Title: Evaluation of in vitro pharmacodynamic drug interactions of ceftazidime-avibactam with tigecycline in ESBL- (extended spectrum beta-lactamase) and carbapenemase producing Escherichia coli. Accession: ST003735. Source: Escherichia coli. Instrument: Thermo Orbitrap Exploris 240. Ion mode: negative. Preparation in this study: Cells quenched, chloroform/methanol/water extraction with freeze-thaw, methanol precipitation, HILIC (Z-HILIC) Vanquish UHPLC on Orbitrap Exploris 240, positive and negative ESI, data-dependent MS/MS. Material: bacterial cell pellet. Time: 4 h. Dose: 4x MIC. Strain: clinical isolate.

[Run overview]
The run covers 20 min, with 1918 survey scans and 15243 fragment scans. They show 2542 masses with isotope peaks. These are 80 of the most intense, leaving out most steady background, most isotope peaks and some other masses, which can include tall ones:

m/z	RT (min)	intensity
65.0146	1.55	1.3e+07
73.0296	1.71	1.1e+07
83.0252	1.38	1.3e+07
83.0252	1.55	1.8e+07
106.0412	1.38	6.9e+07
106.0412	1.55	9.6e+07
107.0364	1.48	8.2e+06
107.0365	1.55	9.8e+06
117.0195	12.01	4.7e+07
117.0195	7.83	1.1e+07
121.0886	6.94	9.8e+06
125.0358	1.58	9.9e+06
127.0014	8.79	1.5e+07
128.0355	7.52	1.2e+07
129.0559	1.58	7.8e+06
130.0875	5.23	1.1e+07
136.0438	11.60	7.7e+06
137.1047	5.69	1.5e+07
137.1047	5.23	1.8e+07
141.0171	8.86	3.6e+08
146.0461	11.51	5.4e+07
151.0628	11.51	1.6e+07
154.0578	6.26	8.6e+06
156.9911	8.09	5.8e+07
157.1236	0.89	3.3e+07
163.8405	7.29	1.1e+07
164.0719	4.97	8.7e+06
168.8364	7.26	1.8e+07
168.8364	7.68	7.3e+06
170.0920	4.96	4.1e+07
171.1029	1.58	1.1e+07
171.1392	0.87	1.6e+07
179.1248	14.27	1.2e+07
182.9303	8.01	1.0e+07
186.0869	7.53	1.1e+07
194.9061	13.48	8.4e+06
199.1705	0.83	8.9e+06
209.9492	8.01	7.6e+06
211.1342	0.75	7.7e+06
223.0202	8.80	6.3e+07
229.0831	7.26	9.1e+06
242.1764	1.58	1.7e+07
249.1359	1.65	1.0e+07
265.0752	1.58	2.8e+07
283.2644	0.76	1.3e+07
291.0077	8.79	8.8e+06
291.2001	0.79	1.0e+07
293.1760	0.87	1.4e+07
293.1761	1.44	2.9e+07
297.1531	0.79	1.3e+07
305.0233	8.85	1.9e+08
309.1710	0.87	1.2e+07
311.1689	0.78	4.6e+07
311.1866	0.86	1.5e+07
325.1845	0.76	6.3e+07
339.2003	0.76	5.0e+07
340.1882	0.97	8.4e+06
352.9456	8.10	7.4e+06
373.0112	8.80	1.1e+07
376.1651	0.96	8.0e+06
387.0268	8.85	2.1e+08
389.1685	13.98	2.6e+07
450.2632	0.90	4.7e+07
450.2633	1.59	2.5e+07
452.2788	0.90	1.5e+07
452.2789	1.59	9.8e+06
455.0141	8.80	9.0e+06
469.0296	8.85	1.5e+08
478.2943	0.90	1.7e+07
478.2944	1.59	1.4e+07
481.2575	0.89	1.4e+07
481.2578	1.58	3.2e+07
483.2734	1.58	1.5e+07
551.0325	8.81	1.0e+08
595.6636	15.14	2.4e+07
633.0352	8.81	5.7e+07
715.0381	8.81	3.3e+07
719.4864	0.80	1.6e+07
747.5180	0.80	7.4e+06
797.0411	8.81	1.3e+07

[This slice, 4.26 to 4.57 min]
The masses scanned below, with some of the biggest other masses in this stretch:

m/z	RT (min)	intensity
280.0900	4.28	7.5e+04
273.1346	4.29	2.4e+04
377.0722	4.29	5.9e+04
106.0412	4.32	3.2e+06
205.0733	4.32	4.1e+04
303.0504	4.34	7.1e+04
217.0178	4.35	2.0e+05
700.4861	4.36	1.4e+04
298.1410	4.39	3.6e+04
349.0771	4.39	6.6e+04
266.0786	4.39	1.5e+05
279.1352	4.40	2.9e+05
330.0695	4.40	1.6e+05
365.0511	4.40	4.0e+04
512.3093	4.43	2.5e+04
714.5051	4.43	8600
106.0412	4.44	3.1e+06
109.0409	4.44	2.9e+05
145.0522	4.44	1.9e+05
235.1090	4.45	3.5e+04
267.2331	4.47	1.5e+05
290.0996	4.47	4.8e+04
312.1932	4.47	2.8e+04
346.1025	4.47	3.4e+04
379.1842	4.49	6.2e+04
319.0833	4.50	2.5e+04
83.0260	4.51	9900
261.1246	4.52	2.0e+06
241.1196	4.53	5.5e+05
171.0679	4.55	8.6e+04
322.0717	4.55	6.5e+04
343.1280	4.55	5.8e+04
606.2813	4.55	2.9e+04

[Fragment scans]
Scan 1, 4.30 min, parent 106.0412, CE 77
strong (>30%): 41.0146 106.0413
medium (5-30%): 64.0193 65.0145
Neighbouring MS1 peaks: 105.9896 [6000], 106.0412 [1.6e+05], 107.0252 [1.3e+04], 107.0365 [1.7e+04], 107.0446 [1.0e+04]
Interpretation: Ion C5H4N3-, likely [M-H]- of C5H5N3; structure open.
Chance of each structure for C5H5N3 [M-H]-:
- 0.11 5-ethynyl-1H-imidazol-2-amine, C#Cc1cnc(N)[nH]1
- 0.04 CC(CC#N)=NC#N (in silico)
- 0.85 other
Peak assignments:
- 64.0193 C4H2N- loss of CH2N2
- 65.0145 C3HN2- loss of C2H3N
- 106.0413 precursor

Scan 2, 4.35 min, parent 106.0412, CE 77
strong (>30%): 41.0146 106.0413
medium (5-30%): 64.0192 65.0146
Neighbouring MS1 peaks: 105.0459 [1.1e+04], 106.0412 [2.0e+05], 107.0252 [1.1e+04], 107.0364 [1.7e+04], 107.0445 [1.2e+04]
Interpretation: Ion C5H4N3-, likely [M-H]- of C5H5N3; structure open.
Chance of each structure for C5H5N3 [M-H]-:
- 0.11 5-ethynyl-1H-imidazol-2-amine, C#Cc1cnc(N)[nH]1
- 0.04 CC(CC#N)=NC#N (in silico)
- 0.85 other
Peak assignments:
- 64.0192 C4H2N- loss of CH2N2
- 65.0146 C3HN2- loss of C2H3N
- 106.0413 precursor

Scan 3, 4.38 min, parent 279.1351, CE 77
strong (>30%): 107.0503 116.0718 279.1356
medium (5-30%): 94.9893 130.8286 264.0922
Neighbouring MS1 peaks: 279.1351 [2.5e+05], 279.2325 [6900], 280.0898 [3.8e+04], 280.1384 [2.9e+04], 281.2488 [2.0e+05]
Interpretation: Ion formula C14H19N2O4-; adduct and structure open. This ion alone may not settle the call.
Peak assignments:
- 107.0503 C7H7O- loss of C7H12N2O3
- 116.0718 C5H10NO2- loss of C9H9NO2
- 279.1356 precursor

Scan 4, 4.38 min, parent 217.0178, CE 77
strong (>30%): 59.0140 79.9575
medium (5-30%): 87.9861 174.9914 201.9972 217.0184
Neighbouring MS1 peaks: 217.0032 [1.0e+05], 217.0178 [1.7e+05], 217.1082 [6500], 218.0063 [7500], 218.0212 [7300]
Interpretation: Ion C8H9O5S-, likely [M-H]- of C8H10O5S; structure open.
Peak assignments:
- 59.0140 C2H3O2- loss of C6H6O3S
- 217.0184 precursor

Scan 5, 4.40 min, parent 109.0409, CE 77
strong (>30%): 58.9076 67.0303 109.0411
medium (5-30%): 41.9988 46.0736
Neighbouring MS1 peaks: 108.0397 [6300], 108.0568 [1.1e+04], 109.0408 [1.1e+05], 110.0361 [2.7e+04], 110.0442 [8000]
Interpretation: Ion C5H5N2O-, likely [M-H]- of C5H6N2O; structure open.
Chance of each structure for C5H6N2O [M-H]-:
- 0.41 1-Acetylimidazole, CC(=O)n1ccnc1
- 0.08 Imidazole-4-acetaldehyde, O=CCc1c[nH]cn1
- 0.04 1-imidazol-1-ylethenol, C=C(O)n1ccnc1
- 0.47 other
Peak assignments:
- 41.9988 CNO- loss of C4H5N
- 67.0303 C3H3N2- loss of C2H2O
- 109.0411 precursor

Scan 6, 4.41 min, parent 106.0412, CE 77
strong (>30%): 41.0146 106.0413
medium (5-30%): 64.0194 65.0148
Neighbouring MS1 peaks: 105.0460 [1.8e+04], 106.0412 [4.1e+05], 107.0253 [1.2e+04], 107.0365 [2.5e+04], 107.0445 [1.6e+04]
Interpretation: Ion C5H4N3-, likely [M-H]- of C5H5N3; structure open.
Chance of each structure for C5H5N3 [M-H]-:
- 0.11 5-ethynyl-1H-imidazol-2-amine, C#Cc1cnc(N)[nH]1
- 0.04 CC(CC#N)=NC#N (in silico)
- 0.85 other
Peak assignments:
- 64.0194 C4H2N- loss of CH2N2
- 65.0148 C3HN2- loss of C2H3N
- 106.0413 precursor

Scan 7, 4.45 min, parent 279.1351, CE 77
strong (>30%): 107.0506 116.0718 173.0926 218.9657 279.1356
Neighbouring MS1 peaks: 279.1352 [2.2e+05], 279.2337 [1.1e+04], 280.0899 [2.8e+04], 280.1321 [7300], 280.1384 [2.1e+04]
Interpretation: Ion formula probably C14H19N2O4-.
Chance of each structure for C14H20N2O4 [M-H]-:
- 0.10 CC(C)C(NC(=O)C(N)C(O)c1ccccc1)C(=O)O (in silico)
- 0.90 other
Peak assignments:
- 107.0506 C7H7O- loss of C7H12N2O3
- 116.0718 C5H10NO2- loss of C9H9NO2
- 173.0926 C7H13N2O3- loss of C7H6O
- 279.1356 precursor

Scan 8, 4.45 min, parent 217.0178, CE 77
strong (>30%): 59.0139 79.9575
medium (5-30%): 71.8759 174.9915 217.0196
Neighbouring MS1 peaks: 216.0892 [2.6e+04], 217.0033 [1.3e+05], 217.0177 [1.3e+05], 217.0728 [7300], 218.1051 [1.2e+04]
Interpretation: Ion C8H9O5S-, likely [M-H]- of C8H10O5S; structure open. The spectrum may be mixed.
Peak assignments:
- 59.0139 C2H3O2- loss of C6H6O3S
- 217.0196 precursor

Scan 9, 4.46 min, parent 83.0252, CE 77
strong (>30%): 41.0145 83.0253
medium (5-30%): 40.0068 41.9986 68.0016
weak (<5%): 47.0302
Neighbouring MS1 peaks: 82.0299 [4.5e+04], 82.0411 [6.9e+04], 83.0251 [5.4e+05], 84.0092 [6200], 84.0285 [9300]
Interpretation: Ion C3H3N2O-, likely [M-H]- of C3H4N2O; structure open.
Chance of each structure for C3H4N2O [M-H]-:
- 0.43 N-cyanoacetamide, CC(=O)NC#N
- 0.57 other
Peak assignments:
- 41.9986 CNO- loss of C2H3N
- 68.0016 C2N2O-•
- 83.0253 precursor

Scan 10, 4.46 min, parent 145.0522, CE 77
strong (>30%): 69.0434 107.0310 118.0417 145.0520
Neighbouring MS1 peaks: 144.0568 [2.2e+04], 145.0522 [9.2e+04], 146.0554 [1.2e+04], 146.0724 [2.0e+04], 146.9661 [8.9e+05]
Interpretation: Ion C7H5N4-, likely [M-H]- of C7H6N4; structure open.

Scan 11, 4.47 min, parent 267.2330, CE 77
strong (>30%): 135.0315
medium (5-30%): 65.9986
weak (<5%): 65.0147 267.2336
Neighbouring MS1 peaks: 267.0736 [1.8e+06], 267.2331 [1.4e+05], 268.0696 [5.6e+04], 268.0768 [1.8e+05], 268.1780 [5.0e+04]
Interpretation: Ion formula probably C17H31O2-. Much of the strong signal is not assigned to this ion. The spectrum may be mixed.

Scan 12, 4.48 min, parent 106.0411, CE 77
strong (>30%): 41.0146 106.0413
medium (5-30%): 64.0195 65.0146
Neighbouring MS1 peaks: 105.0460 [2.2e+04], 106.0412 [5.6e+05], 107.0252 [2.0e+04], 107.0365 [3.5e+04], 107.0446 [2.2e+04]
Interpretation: Ion C5H4N3-, likely [M-H]- of C5H5N3; structure open.
Chance of each structure for C5H5N3 [M-H]-:
- 0.11 5-ethynyl-1H-imidazol-2-amine, C#Cc1cnc(N)[nH]1
- 0.04 CC(CC#N)=NC#N (in silico)
- 0.85 other
Peak assignments:
- 64.0195 C4H2N- loss of CH2N2
- 65.0146 C3HN2- loss of C2H3N
- 106.0413 precursor

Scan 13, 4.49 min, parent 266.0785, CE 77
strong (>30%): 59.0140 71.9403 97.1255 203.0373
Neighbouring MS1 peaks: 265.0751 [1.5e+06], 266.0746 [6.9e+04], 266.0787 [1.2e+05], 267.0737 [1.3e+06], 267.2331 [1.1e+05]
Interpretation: Ion formula probably C11H12N3O5-. Much of the strong signal is not assigned to this ion.

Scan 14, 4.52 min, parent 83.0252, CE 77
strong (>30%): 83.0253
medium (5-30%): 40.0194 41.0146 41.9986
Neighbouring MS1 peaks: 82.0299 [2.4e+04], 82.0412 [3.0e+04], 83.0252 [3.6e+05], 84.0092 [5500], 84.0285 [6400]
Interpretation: Ion C3H3N2O-, likely [M-H]- of C3H4N2O; structure open.
Chance of each structure for C3H4N2O [M-H]-:
- 0.25 N-cyanoacetamide, CC(=O)NC#N
- 0.75 other
Peak assignments:
- 40.0194 C2H2N- loss of HNCO
- 41.9986 CNO- loss of C2H3N
- 83.0253 precursor

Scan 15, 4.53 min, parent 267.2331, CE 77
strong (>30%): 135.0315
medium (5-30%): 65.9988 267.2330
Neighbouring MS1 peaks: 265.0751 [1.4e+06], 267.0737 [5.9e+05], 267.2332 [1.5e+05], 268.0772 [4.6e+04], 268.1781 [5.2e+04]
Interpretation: Ion formula probably C17H31O2-. Much of the strong signal is not assigned to this ion. The spectrum may be mixed.

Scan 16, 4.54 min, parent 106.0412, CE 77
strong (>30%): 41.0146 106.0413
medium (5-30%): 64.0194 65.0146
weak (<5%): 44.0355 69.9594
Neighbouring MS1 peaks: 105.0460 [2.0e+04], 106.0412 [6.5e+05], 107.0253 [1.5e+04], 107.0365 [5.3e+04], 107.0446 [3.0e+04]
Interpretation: Ion C5H4N3-, likely [M-H]- of C5H5N3; structure open.
Chance of each structure for C5H5N3 [M-H]-:
- 0.11 5-ethynyl-1H-imidazol-2-amine, C#Cc1cnc(N)[nH]1
- 0.04 CC(CC#N)=NC#N (in silico)
- 0.85 other
Peak assignments:
- 64.0194 C4H2N- loss of CH2N2
- 65.0146 C3HN2- loss of C2H3N
- 106.0413 precursor

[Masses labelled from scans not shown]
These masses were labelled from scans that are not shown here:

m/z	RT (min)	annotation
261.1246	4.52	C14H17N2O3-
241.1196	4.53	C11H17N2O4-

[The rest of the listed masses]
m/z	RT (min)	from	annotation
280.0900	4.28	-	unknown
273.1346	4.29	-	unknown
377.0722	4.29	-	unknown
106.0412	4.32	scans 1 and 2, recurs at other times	probably C5H5N3 [M-H]- (perhaps background, or a peak's tail)
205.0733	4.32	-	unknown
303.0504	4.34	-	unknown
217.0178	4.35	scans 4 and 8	probably C8H10O5S [M-H]-
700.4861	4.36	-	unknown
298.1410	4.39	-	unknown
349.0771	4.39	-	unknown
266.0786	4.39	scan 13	tentatively C11H12N3O5- (the spectrum may be mixed)
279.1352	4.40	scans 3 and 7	probably C14H19N2O4-
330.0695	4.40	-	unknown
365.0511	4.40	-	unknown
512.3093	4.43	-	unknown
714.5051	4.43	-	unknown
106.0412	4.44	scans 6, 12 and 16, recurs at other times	probably C5H5N3 [M-H]- (perhaps background, or a peak's tail)
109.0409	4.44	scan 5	probably C5H6N2O [M-H]-
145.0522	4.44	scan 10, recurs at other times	probably C7H6N4 [M-H]- (perhaps background, or a peak's tail)
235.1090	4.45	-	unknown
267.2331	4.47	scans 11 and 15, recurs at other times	tentatively C17H31O2- (the spectrum may be mixed) (perhaps background, or a peak's tail)
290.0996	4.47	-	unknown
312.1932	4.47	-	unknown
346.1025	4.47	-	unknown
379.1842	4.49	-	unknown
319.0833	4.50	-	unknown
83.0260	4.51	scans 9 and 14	probably C3H4N2O [M-H]-
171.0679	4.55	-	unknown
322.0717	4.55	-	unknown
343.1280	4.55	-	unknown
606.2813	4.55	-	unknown